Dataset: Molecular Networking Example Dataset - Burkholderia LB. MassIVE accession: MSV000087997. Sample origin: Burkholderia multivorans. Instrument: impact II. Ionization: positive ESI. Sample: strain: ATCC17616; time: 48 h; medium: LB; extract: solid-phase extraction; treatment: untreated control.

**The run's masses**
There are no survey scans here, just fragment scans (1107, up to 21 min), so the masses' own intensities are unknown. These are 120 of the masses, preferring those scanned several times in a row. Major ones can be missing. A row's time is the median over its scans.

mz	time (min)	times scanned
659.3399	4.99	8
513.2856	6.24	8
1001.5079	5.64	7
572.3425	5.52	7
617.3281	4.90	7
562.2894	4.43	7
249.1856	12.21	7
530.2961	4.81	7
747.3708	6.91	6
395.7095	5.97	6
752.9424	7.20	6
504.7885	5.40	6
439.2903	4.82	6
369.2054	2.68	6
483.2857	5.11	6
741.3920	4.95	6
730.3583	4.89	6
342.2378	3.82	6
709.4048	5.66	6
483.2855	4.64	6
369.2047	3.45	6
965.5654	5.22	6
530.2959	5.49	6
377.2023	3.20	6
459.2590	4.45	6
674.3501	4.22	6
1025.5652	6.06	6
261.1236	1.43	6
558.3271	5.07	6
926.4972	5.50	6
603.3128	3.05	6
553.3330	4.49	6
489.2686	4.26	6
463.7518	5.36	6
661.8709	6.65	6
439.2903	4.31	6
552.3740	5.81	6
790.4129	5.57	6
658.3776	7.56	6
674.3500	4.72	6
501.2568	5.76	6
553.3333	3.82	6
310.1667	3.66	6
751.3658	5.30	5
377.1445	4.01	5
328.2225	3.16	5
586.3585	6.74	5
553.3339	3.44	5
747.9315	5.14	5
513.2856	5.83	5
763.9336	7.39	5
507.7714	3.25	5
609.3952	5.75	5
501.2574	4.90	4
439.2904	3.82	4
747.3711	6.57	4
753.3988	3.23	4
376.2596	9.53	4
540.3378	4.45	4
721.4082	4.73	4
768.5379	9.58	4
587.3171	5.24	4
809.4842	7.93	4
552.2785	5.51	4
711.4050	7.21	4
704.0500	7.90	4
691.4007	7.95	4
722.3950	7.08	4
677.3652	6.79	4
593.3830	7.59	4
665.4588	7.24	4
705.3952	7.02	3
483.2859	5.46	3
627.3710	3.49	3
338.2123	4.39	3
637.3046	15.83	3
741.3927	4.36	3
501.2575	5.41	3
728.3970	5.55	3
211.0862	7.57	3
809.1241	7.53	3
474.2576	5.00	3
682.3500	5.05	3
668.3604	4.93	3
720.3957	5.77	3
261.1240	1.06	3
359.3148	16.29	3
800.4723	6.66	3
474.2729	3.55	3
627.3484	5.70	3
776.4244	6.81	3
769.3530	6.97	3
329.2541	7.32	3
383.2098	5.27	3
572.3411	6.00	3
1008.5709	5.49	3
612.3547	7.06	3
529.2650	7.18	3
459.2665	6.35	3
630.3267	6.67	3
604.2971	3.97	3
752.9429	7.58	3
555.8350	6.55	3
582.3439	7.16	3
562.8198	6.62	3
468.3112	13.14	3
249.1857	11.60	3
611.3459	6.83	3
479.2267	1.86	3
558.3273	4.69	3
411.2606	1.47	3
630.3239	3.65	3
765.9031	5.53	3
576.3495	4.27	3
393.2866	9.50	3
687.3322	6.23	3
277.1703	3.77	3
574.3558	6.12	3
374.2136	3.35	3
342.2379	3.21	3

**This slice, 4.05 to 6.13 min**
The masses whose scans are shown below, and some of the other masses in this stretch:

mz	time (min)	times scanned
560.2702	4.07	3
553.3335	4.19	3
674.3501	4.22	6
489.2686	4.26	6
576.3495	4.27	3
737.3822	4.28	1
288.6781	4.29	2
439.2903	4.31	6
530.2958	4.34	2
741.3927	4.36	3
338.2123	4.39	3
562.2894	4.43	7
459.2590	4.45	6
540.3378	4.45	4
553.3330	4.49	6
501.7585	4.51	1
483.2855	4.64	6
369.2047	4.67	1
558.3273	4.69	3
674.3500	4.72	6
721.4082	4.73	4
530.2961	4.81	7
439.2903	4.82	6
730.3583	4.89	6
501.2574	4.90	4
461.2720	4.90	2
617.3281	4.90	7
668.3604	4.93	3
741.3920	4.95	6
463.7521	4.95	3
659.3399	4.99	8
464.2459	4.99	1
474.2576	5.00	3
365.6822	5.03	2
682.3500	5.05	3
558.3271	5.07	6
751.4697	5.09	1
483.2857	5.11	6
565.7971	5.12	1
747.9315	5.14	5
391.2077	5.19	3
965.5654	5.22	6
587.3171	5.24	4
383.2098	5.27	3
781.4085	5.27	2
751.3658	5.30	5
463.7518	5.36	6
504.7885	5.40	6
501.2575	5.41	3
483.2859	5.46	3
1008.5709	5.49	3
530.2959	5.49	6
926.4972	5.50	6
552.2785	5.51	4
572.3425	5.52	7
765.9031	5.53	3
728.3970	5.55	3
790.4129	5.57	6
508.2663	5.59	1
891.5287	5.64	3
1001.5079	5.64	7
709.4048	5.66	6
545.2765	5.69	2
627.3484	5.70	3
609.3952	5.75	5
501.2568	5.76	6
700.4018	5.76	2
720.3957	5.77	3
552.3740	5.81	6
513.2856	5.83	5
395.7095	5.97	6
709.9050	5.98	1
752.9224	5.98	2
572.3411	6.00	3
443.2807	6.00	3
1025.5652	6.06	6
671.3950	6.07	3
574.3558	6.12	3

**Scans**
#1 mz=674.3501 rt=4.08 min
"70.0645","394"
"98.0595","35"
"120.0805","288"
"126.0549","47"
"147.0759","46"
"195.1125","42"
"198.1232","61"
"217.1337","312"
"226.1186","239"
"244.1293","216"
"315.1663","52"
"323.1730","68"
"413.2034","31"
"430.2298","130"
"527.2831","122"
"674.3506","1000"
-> [M+H]+ of C32H47N7O9; probably CC(C)C(NC(=O)C(CO)NC(=O)C(CCC(N)=O)NC(=O)C1CCCN1C(=O)C1CCCN1C(=O)C(N)Cc1ccccc1)C(=O)O or a near isomer. (p = 0.74).
Peak formulas, by exact mass:
- 70.0645 C4H8N+
- 98.0595 C5H8NO+
- 120.0805 C8H10N+
- 126.0549 C6H8NO2+
- 147.0759 C5H11N2O3+
- 195.1125 C10H15N2O2+
- 198.1232 C9H16N3O2+
- 217.1337 C13H17N2O+
- 226.1186 C10H16N3O3+
- 674.3506 C32H48N7O9+ (precursor)

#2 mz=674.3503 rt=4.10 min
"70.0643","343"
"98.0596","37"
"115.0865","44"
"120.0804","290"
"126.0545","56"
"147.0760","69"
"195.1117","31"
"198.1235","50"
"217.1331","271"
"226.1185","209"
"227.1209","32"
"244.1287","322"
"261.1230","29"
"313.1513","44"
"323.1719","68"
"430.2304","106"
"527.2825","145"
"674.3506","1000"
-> [M+H]+ of C32H47N7O9; a weak lead is CC(C)C(NC(=O)C(CO)NC(=O)C(CCC(N)=O)NC(=O)C1CCCN1C(=O)C1CCCN1C(=O)C(N)Cc1ccccc1)C(=O)O or something close to it. (p = 0.52).
Peak formulas, by exact mass:
- 70.0643 C4H8N+
- 98.0596 C5H8NO+
- 115.0865 C5H11N2O+
- 120.0804 C8H10N+
- 126.0545 C6H8NO2+
- 147.0760 C5H11N2O3+
- 195.1117 C10H15N2O2+
- 198.1235 C9H16N3O2+
- 217.1331 C13H17N2O+
- 226.1185 C10H16N3O3+
- 261.1230 C14H17N2O3+
- 674.3506 C32H48N7O9+ (precursor)
Possible structures for C32H47N7O9 [M+H]+ (probability):
- CC(C)C(NC(=O)C(CO)NC(=O)C(CCC(N)=O)NC(=O)C1CCCN1C(=O)C1CCCN1C(=O)C(N)Cc1ccccc1)C(=O)O 0.27
- CC(N)C(=O)NC(C(=O)N1CCCC1C(=O)NC(Cc1ccc(O)cc1)C(=O)N1CCCC1C(=O)NC(CCC(N)=O)C(=O)O)C(C)C 0.05
- CC(C)C(NC(=O)C1CCCN1C(=O)C(N)Cc1ccccc1)C(=O)NC(CO)C(=O)N1CCCC1C(=O)NC(CCC(N)=O)C(=O)O (in silico) 0.04
- other 0.64

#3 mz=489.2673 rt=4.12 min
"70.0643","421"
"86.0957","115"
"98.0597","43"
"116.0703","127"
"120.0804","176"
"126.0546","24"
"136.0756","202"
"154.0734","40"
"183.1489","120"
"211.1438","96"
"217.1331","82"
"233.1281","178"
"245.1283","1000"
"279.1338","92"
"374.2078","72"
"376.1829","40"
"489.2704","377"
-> [M+H]+ of C25H36N4O6; a weak lead is CC(C)CC(N)C(=O)N1CCCC1C(=O)NC(Cc1ccc(O)cc1)C(=O)N1CCCC1C(=O)O or something close to it. (p = 0.51).
Peak formulas, by exact mass:
- 70.0643 C4H8N+
- 86.0957 C5H12N+
- 98.0597 C5H8NO+
- 116.0703 C5H10NO2+
- 120.0804 C8H10N+
- 136.0756 C8H10NO+
- 211.1438 C11H19N2O2+
- 217.1331 C13H17N2O+
- 233.1281 C13H17N2O2+
- 245.1283 C14H17N2O2+
- 279.1338 C14H19N2O4+
- 374.2078 C20H28N3O4+
- 376.1829 C19H26N3O5+
- 489.2704 C25H37N4O6+ (precursor)
Possible structures for C25H36N4O6 [M+H]+ (probability):
- CC(C)CC(N)C(=O)N1CCCC1C(=O)NC(Cc1ccc(O)cc1)C(=O)N1CCCC1C(=O)O 0.11
- other 0.89

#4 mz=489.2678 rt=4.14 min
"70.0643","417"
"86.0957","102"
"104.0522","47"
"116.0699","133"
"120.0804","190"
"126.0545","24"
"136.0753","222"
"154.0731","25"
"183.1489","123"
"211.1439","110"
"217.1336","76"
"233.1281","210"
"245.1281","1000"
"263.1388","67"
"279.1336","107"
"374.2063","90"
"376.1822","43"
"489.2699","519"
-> [M+H]+ of C25H36N4O6; a weak lead is CC(C)CC(N)C(=O)N1CCCC1C(=O)NC(Cc1ccc(O)cc1)C(=O)N1CCCC1C(=O)O or something close to it. (p = 0.52).
Peak formulas, by exact mass:
- 70.0643 C4H8N+
- 86.0957 C5H12N+
- 116.0699 C5H10NO2+
- 120.0804 C8H10N+
- 136.0753 C8H10NO+
- 211.1439 C11H19N2O2+
- 217.1336 C13H17N2O+
- 233.1281 C13H17N2O2+
- 245.1281 C14H17N2O2+
- 263.1388 C14H19N2O3+
- 279.1336 C14H19N2O4+
- 374.2063 C20H28N3O4+
- 489.2699 C25H37N4O6+ (precursor)
Possible structures for C25H36N4O6 [M+H]+ (probability):
- CC(C)CC(N)C(=O)N1CCCC1C(=O)NC(Cc1ccc(O)cc1)C(=O)N1CCCC1C(=O)O 0.20
- CCC(C)C(N)C(=O)N1CCCC1C(=O)NC(Cc1ccc(O)cc1)C(=O)N1CCCC1C(=O)O (in silico) 0.03
- other 0.77

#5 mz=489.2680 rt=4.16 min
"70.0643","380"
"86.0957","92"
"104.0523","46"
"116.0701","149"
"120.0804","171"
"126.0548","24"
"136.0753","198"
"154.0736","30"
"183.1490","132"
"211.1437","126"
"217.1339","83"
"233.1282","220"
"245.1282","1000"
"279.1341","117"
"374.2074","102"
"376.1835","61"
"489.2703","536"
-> [M+H]+ of C25H36N4O6; a weak lead is CC(C)CC(N)C(=O)N1CCCC1C(=O)NC(Cc1ccc(O)cc1)C(=O)N1CCCC1C(=O)O or something close to it. (p = 0.51).
Peak formulas, by exact mass:
- 70.0643 C4H8N+
- 86.0957 C5H12N+
- 116.0701 C5H10NO2+
- 120.0804 C8H10N+
- 136.0753 C8H10NO+
- 211.1437 C11H19N2O2+
- 217.1339 C13H17N2O+
- 233.1282 C13H17N2O2+
- 245.1282 C14H17N2O2+
- 279.1341 C14H19N2O4+
- 374.2074 C20H28N3O4+
- 376.1835 C19H26N3O5+
- 489.2703 C25H37N4O6+ (precursor)
Possible structures for C25H36N4O6 [M+H]+ (probability):
- CC(C)CC(N)C(=O)N1CCCC1C(=O)NC(Cc1ccc(O)cc1)C(=O)N1CCCC1C(=O)O 0.11
- other 0.89

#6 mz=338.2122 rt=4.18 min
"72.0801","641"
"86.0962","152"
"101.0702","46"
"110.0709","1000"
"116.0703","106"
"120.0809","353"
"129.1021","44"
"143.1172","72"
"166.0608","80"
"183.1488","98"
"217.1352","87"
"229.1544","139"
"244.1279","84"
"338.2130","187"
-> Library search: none. Formula: undetermined. By mass alone: 120.0809 C8H10N+, 116.0703 C5H10NO2+, 86.0962 C5H12N+, 72.0801 C4H10N+. Commonly read as 120.0809 (phenylalanine immonium), 86.0962 (leucine or isoleucine immonium), though other structures fit.

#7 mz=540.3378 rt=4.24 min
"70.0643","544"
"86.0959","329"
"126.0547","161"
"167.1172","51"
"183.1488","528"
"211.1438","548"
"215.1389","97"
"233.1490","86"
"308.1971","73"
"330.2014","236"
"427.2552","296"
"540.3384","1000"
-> [M+H]+ of C26H45N5O7; a weak lead is CCC(C)C(N)C(=O)N1CCCC1C(=O)N1CCCC1C(=O)NC(CC(C)C)C(=O)NC(C(=O)O)C(C)O or something close to it. (p = 0.52).
Peak formulas, by exact mass:
- 70.0643 C4H8N+
- 86.0959 C5H12N+
- 126.0547 C6H8NO2+
- 167.1172 C9H15N2O+
- 211.1438 C11H19N2O2+
- 215.1389 C10H19N2O3+
- 233.1490 C10H21N2O4+
- 308.1971 C16H26N3O3+
- 330.2014 C15H28N3O5+
- 540.3384 C26H46N5O7+ (precursor)
Possible structures for C26H45N5O7 [M+H]+ (probability):
- CCC(C)C(N)C(=O)N1CCCC1C(=O)N1CCCC1C(=O)NC(CC(C)C)C(=O)NC(C(=O)O)C(C)O 0.28
- CCC(C)C(N)C(=O)N1CCCC1C(=O)N1CCCC1C(=O)NC(C(=O)NC(C(=O)O)C(C)O)C(C)CC (in silico) 0.03
- CC(C)CC(N)C(=O)N1CCCC1C(=O)N1CCCC1C(=O)NC(CC(C)C)C(=O)NC(C(=O)O)C(C)O (in silico) 0.03
- other 0.66

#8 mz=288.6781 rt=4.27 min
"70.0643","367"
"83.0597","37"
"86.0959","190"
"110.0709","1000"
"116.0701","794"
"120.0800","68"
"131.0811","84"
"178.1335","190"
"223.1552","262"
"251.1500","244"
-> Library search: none. Formula: undetermined. By mass alone: 86.0959 C5H12N+, 70.0643 C4H8N+. Commonly read as 86.0959 (leucine or isoleucine immonium), 70.0643 (proline immonium), though other structures fit.

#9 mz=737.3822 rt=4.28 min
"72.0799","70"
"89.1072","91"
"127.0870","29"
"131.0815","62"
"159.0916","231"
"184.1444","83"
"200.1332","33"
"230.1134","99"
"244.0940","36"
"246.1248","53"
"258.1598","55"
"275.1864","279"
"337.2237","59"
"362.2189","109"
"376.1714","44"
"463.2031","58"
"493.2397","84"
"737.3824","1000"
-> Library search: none. Formula: undetermined. By mass alone: 89.1072 C4H13N2+, 72.0799 C4H10N+.

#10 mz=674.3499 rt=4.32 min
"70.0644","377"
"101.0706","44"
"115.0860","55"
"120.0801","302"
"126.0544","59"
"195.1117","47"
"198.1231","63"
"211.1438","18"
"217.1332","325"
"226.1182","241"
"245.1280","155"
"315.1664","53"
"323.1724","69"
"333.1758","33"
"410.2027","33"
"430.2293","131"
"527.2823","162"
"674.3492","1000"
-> [M+H]+ of C32H47N7O9; probably CC(C)C(NC(=O)C(CO)NC(=O)C(CCC(N)=O)NC(=O)C1CCCN1C(=O)C1CCCN1C(=O)C(N)Cc1ccccc1)C(=O)O or a near isomer. (p = 0.76).
Peak formulas, by exact mass:
- 70.0644 C4H8N+
- 101.0706 C4H9N2O+
- 115.0860 C5H11N2O+
- 120.0801 C8H10N+
- 126.0544 C6H8NO2+
- 195.1117 C10H15N2O2+
- 198.1231 C9H16N3O2+
- 211.1438 C11H19N2O2+
- 217.1332 C13H17N2O+
- 226.1182 C10H16N3O3+
- 245.1280 C14H17N2O2+
- 333.1758 C13H25N4O6+
- 410.2027 C18H28N5O6+
- 674.3492 C32H48N7O9+ (precursor)

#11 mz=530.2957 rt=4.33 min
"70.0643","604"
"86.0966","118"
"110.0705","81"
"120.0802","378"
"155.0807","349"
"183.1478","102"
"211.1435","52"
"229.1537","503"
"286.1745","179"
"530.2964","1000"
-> [M+H]+ of C27H39N5O6; a weak lead is CCC(C)C(NC(=O)C1CCCN1C(=O)CNC(=O)C1CCCN1C(=O)C(N)Cc1ccccc1)C(=O)O or something close to it. (p = 0.52).
Peak formulas, by exact mass:
- 70.0643 C4H8N+
- 86.0966 C5H12N+
- 110.0705 C5H8N3+
- 120.0802 C8H10N+
- 155.0807 C7H11N2O2+
- 211.1435 C11H19N2O2+
- 229.1537 C11H21N2O3+
- 286.1745 C13H24N3O4+
- 530.2964 C27H40N5O6+ (precursor)
Possible structures for C27H39N5O6 [M+H]+ (probability):
- CCC(C)C(NC(=O)C1CCCN1C(=O)CNC(=O)C1CCCN1C(=O)C(N)Cc1ccccc1)C(=O)O 0.40
- CC(C)CC(NC(=O)C1CCCN1C(=O)CNC(=O)C1CCCN1C(=O)C(N)Cc1ccccc1)C(=O)O (in silico) 0.04
- other 0.56

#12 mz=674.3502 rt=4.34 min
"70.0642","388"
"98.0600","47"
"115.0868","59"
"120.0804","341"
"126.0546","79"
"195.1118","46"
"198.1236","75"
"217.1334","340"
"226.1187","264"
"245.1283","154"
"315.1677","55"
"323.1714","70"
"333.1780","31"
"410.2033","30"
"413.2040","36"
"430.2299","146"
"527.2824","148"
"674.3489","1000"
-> [M+H]+ of C32H47N7O9; probably CC(C)C(NC(=O)C(CO)NC(=O)C(CCC(N)=O)NC(=O)C1CCCN1C(=O)C1CCCN1C(=O)C(N)Cc1ccccc1)C(=O)O or a near isomer. (p = 0.76).
Peak formulas, by exact mass:
- 70.0642 C4H8N+
- 98.0600 C5H8NO+
- 115.0868 C5H11N2O+
- 120.0804 C8H10N+
- 126.0546 C6H8NO2+
- 195.1118 C10H15N2O2+
- 198.1236 C9H16N3O2+
- 217.1334 C13H17N2O+
- 226.1187 C10H16N3O3+
- 245.1283 C14H17N2O2+
- 674.3489 C32H48N7O9+ (precursor)

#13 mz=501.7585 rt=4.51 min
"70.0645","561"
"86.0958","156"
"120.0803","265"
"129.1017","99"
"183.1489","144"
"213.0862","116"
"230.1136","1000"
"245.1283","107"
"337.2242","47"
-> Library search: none. Formula: undetermined. By mass alone: 120.0803 C8H10N+, 86.0958 C5H12N+, 70.0645 C4H8N+. Commonly read as 120.0803 (phenylalanine immonium), 86.0958 (leucine or isoleucine immonium), 70.0645 (proline immonium), though other structures fit.

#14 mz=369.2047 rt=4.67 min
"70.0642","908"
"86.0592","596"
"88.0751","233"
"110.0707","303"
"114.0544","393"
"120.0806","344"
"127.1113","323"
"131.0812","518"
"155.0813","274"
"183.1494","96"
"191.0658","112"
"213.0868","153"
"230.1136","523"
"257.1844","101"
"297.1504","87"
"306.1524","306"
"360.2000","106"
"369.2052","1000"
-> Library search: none. Formula: undetermined. By mass alone: 120.0806 C8H10N+, 88.0751 C4H10NO+, 86.0592 C4H8NO+, 70.0642 C4H8N+. Commonly read as 120.0806 (phenylalanine immonium), 70.0642 (proline immonium), though other structures fit.

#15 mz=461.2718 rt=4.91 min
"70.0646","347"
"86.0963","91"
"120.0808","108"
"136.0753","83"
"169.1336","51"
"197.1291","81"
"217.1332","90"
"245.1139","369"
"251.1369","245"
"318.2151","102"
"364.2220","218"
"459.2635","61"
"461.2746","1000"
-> Tentative composition C22H38N4NaO5+. (p = 0.51).
Peak formulas, by exact mass:
- 70.0646 C4H8N+
- 86.0963 C5H12N+
- 120.0808 C8H10N+
- 136.0753 C8H10NO+
- 169.1336 C9H17N2O+
- 217.1332 C13H17N2O+
- 461.2746 C22H38N4NaO5+ (precursor)

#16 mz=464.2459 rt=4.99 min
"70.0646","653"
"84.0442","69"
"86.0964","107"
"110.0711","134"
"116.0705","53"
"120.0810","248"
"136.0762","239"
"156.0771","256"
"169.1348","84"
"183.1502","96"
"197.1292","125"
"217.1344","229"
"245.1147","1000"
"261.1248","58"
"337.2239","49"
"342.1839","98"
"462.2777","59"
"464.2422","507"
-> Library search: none. Formula: undetermined. By mass alone: 136.0762 C8H10NO+, 120.0810 C8H10N+, 116.0705 C5H10NO2+, 86.0964 C5H12N+, 84.0442 C4H6NO+, 70.0646 C4H8N+. Commonly read as 136.0762 (tyrosine immonium), 120.0810 (phenylalanine immonium), 70.0646 (proline immonium), though other structures fit.

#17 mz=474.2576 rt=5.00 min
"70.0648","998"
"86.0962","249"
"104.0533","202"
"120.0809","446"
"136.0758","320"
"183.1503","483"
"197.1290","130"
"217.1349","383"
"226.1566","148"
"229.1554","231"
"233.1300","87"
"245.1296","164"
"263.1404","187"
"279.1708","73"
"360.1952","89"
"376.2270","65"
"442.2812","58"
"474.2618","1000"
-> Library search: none. Formula: undetermined. By mass alone: 120.0809 C8H10N+, 86.0962 C5H12N+, 70.0648 C4H8N+. Commonly read as 120.0809 (phenylalanine immonium), 86.0962 (leucine or isoleucine immonium), 70.0648 (proline immonium), though other structures fit.

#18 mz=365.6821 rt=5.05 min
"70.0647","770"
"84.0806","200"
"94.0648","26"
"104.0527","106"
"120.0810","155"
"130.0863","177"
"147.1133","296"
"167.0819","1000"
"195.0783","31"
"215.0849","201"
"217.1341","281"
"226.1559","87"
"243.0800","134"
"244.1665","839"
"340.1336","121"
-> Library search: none. Formula: undetermined. By mass alone: 120.0810 C8H10N+, 84.0806 C5H10N+, 70.0647 C4H8N+. Commonly read as 120.0810 (phenylalanine immonium), 84.0806 (lysine or pipecolate immonium), 70.0647 (proline immonium), though other structures fit.

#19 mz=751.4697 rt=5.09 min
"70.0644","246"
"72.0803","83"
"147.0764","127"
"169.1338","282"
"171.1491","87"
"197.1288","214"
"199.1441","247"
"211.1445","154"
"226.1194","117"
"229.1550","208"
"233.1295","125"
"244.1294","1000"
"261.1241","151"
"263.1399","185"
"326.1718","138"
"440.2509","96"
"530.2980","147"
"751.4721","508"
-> Likely formula C36H62N8O9 ([M+H]+, ion C36H63N8O9+). A better scan would help confirm this. (p = 0.82).
Peak formulas, by exact mass:
- 70.0644 C4H8N+
- 72.0803 C4H10N+
- 147.0764 C5H11N2O3+
- 169.1338 C9H17N2O+
- 171.1491 C9H19N2O+
- 197.1288 C10H17N2O2+
- 199.1441 C10H19N2O2+
- 211.1445 C11H19N2O2+
- 229.1550 C11H21N2O3+
- 233.1295 C13H17N2O2+
- 263.1399 C14H19N2O3+
- 530.2980 C27H40N5O6+
- 751.4721 C36H63N8O9+ (precursor)

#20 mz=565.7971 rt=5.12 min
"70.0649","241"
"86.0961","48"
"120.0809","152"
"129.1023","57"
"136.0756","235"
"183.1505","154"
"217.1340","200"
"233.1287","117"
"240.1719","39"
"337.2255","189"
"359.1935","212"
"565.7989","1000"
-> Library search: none. Formula: undetermined. By mass alone: 120.0809 C8H10N+, 86.0961 C5H12N+, 70.0649 C4H8N+. Commonly read as 120.0809 (phenylalanine immonium), 86.0961 (leucine or isoleucine immonium), 70.0649 (proline immonium), though other structures fit.

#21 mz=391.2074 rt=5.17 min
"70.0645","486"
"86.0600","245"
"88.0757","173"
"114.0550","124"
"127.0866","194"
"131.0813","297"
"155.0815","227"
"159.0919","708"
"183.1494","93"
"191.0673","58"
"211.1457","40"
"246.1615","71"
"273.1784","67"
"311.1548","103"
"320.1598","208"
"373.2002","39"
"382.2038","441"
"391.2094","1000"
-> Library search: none. Formula: undetermined. By mass alone: 114.0550 C5H8NO2+, 88.0757 C4H10NO+, 86.0600 C4H8NO+, 70.0645 C4H8N+. Commonly read as 70.0645 (proline immonium), though other structures fit.

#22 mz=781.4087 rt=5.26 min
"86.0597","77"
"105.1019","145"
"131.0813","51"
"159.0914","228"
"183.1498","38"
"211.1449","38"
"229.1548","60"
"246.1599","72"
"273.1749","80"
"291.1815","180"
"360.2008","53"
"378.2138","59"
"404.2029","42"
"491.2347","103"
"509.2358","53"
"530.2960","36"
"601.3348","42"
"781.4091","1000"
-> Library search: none. Formula: undetermined. By mass alone: 105.1019 C4H13N2O+, 86.0597 C4H8NO+.

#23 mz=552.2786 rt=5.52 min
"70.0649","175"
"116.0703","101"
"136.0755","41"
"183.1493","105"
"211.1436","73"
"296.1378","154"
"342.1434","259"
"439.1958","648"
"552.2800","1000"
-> [M+Na]+ of C27H39N5O6; a weak lead is CCC(C)C(NC(=O)C1CCCN1C(=O)C(Cc1ccccc1)NC(=O)C1CCCN1C(=O)CN)C(=O)O or something close to it. (p = 0.50).
Peak formulas, by exact mass:
- 70.0649 C4H8N+
- 116.0703 C5H10NO2+
- 136.0755 C8H10NO+
- 552.2800 C27H39N5NaO6+ (precursor)
Possible structures for C27H39N5O6 [M+Na]+ (probability):
- CC(C)CC(NC(=O)C1CCCN1C(=O)C(Cc1ccccc1)NC(=O)C1CCCN1C(=O)CN)C(=O)O 0.06
- CCC(C)C(NC(=O)C1CCCN1C(=O)C(Cc1ccccc1)NC(=O)C1CCCN1C(=O)CN)C(=O)O 0.06
- CCC(C)C(NC(=O)C1CCCN1C(=O)C(Cc1ccccc1)NC(=O)CNC(=O)C1CCCN1)C(=O)O (in silico) 0.05
- other 0.83

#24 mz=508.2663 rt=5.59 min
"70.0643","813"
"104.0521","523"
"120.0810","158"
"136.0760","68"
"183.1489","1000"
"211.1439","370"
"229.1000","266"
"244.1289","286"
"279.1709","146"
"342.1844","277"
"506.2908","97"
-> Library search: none. Formula: undetermined. By mass alone: 120.0810 C8H10N+, 70.0643 C4H8N+. Commonly read as 120.0810 (phenylalanine immonium), 70.0643 (proline immonium), though other structures fit.

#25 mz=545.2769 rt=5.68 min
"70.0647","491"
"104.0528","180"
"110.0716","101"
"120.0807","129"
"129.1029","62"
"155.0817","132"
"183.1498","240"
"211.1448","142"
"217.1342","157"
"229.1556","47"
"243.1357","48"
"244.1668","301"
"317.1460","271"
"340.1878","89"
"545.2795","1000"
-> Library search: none. Formula: undetermined. By mass alone: 129.1029 C6H13N2O+, 120.0807 C8H10N+, 70.0647 C4H8N+. Commonly read as 120.0807 (phenylalanine immonium), 70.0647 (proline immonium), though other structures fit.

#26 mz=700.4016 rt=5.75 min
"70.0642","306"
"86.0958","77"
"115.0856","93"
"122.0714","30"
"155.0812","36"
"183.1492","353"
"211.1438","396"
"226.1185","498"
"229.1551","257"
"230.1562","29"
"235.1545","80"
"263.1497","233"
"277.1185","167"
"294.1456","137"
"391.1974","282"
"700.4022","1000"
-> Likely formula C35H53N7O8 ([M+H]+, ion C35H54N7O8+). (p = 0.86).
Peak formulas, by exact mass:
- 70.0642 C4H8N+
- 86.0958 C5H12N+
- 115.0856 C5H11N2O+
- 122.0714 C6H8N3+
- 155.0812 C7H11N2O2+
- 211.1438 C11H19N2O2+
- 226.1185 C10H16N3O3+
- 229.1551 C11H21N2O3+
- 391.1974 C19H27N4O5+
- 700.4022 C35H54N7O8+ (precursor)

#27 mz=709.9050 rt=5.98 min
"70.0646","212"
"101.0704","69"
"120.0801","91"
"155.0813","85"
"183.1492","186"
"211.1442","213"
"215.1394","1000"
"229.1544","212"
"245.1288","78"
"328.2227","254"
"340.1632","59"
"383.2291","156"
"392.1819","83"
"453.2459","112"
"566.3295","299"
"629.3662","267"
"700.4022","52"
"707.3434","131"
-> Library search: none. Formula: undetermined. By mass alone: 101.0704 C4H9N2O+, 70.0646 C4H8N+. Commonly read as 70.0646 (proline immonium), though other structures fit.

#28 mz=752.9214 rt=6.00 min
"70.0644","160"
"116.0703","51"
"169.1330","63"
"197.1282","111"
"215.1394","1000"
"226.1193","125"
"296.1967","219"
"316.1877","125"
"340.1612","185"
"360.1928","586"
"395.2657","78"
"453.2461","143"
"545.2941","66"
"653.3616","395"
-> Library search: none. Formula: undetermined. By mass alone: 116.0703 C5H10NO2+, 70.0644 C4H8N+. Commonly read as 70.0644 (proline immonium), though other structures fit.

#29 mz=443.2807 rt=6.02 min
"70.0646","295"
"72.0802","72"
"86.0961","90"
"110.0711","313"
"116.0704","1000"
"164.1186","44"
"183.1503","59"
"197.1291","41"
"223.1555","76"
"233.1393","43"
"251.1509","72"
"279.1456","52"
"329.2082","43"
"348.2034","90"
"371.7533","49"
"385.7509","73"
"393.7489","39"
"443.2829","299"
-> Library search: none. Formula: undetermined. By mass alone: 116.0704 C5H10NO2+, 86.0961 C5H12N+, 72.0802 C4H10N+, 70.0646 C4H8N+. Commonly read as 70.0646 (proline immonium), though other structures fit.

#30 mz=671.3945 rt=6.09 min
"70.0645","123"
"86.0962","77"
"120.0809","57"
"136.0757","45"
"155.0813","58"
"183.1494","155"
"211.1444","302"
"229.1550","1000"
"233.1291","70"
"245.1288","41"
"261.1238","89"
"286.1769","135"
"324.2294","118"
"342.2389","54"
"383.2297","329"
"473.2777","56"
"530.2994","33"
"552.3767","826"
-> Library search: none. Formula: undetermined. By mass alone: 120.0809 C8H10N+, 86.0962 C5H12N+, 70.0645 C4H8N+.

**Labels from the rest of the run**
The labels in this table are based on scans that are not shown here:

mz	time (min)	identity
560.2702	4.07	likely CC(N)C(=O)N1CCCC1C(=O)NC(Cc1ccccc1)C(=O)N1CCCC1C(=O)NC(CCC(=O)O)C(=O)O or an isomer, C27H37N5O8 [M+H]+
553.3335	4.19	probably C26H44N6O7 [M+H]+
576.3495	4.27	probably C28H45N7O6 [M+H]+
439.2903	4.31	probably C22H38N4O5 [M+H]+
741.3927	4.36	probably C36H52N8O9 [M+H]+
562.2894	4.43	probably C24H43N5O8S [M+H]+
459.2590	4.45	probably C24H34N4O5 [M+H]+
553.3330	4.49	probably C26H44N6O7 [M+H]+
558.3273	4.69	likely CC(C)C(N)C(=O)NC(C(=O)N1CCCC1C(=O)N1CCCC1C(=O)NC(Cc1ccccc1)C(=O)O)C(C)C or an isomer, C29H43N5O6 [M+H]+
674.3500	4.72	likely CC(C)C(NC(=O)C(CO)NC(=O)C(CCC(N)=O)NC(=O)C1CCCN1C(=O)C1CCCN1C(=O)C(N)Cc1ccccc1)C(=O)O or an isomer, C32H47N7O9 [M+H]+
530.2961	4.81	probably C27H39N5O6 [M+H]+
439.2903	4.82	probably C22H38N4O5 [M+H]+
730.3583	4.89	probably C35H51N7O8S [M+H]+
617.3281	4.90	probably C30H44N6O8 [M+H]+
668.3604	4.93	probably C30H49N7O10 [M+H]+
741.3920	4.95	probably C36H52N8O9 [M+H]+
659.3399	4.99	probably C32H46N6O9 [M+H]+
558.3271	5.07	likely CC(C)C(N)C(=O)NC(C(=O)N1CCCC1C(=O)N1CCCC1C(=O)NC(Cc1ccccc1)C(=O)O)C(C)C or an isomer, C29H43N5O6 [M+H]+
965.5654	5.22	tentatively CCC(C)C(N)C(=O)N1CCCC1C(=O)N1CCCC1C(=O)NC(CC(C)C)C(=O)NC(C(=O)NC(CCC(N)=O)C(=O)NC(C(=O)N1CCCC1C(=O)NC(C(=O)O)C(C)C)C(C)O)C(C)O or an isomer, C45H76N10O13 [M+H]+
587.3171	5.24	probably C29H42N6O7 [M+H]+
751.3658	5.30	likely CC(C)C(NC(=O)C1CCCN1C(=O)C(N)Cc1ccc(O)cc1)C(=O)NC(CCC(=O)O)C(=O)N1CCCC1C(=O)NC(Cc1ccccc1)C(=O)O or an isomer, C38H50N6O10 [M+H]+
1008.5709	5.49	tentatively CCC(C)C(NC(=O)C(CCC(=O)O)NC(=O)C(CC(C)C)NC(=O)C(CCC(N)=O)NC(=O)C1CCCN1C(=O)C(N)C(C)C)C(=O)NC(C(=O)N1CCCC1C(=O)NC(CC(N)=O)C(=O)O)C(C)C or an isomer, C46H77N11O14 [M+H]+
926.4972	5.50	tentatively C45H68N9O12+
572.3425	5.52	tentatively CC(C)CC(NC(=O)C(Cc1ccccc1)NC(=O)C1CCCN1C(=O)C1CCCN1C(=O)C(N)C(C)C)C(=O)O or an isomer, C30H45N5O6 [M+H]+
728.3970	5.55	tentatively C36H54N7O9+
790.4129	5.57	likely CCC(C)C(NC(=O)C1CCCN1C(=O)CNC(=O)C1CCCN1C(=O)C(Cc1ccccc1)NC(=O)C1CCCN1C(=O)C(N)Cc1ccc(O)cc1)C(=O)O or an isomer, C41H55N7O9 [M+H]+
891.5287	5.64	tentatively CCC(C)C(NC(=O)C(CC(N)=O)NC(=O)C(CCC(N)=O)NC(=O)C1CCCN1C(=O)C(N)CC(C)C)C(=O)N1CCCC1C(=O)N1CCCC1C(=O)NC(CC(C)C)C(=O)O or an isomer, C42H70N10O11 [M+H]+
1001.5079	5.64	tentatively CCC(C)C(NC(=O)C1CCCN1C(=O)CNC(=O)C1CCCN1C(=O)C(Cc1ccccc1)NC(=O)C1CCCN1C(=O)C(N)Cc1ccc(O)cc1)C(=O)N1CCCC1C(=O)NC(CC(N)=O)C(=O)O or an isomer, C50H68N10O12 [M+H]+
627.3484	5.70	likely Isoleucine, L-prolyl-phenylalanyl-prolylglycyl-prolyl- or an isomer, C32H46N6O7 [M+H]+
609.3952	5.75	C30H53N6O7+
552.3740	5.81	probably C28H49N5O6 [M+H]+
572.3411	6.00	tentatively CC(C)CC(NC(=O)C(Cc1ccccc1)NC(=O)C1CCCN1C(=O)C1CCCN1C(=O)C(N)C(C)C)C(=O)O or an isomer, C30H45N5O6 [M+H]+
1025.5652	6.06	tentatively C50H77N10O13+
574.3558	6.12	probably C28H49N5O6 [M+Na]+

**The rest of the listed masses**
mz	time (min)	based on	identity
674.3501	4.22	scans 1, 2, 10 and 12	likely CC(C)C(NC(=O)C(CO)NC(=O)C(CCC(N)=O)NC(=O)C1CCCN1C(=O)C1CCCN1C(=O)C(N)Cc1ccccc1)C(=O)O or an isomer, C32H47N7O9 [M+H]+
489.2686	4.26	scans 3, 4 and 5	tentatively CC(C)CC(N)C(=O)N1CCCC1C(=O)NC(Cc1ccc(O)cc1)C(=O)N1CCCC1C(=O)O or an isomer, C25H36N4O6 [M+H]+
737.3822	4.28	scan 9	unlabelled
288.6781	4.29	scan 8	unlabelled
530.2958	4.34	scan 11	tentatively CCC(C)C(NC(=O)C1CCCN1C(=O)CNC(=O)C1CCCN1C(=O)C(N)Cc1ccccc1)C(=O)O or an isomer, C27H39N5O6 [M+H]+
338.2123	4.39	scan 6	unlabelled
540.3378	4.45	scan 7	tentatively CCC(C)C(N)C(=O)N1CCCC1C(=O)N1CCCC1C(=O)NC(CC(C)C)C(=O)NC(C(=O)O)C(C)O or an isomer, C26H45N5O7 [M+H]+
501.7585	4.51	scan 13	unlabelled
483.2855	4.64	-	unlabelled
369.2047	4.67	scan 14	unlabelled
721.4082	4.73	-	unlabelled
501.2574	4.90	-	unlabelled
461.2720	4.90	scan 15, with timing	probably [M+Na]+ of the molecule that gives 439.2903 (C22H38N4O5)
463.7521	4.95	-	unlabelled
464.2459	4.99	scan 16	unlabelled
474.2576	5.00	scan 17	unlabelled
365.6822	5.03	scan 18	unlabelled
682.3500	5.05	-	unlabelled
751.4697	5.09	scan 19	probably C36H62N8O9 [M+H]+
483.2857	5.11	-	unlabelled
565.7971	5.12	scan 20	unlabelled
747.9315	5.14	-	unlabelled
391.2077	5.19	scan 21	unlabelled
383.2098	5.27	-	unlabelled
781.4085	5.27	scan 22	unlabelled
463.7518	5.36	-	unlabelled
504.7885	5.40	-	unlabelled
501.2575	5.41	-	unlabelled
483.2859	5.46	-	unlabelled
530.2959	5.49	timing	probably [M+H]+ of the molecule that gives 552.2785 (C27H39N5O6)
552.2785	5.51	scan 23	tentatively CCC(C)C(NC(=O)C1CCCN1C(=O)C(Cc1ccccc1)NC(=O)C1CCCN1C(=O)CN)C(=O)O or an isomer, C27H39N5O6 [M+Na]+
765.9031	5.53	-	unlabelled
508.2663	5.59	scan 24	unlabelled
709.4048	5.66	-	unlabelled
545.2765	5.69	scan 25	unlabelled
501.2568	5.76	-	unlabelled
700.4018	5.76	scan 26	probably C35H53N7O8 [M+H]+
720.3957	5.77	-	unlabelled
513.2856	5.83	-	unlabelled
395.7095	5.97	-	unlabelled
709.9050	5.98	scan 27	unlabelled
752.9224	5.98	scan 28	unlabelled
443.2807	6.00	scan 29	unlabelled
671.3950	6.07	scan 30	unlabelled

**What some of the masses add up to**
- At 4.82 min, 2 masses probably come from one molecule, C22H38N4O5: 439.2903 [M+H]+ and 461.2720 [M+Na]+.
- At 5.51 min, 2 masses probably come from one molecule, tentatively CCC(C)C(NC(=O)C1CCCN1C(=O)C(Cc1ccccc1)NC(=O)C1CCCN1C(=O)CN)C(=O)O or an isomer (C27H39N5O6): 552.2785 [M+Na]+ and 530.2959 [M+H]+.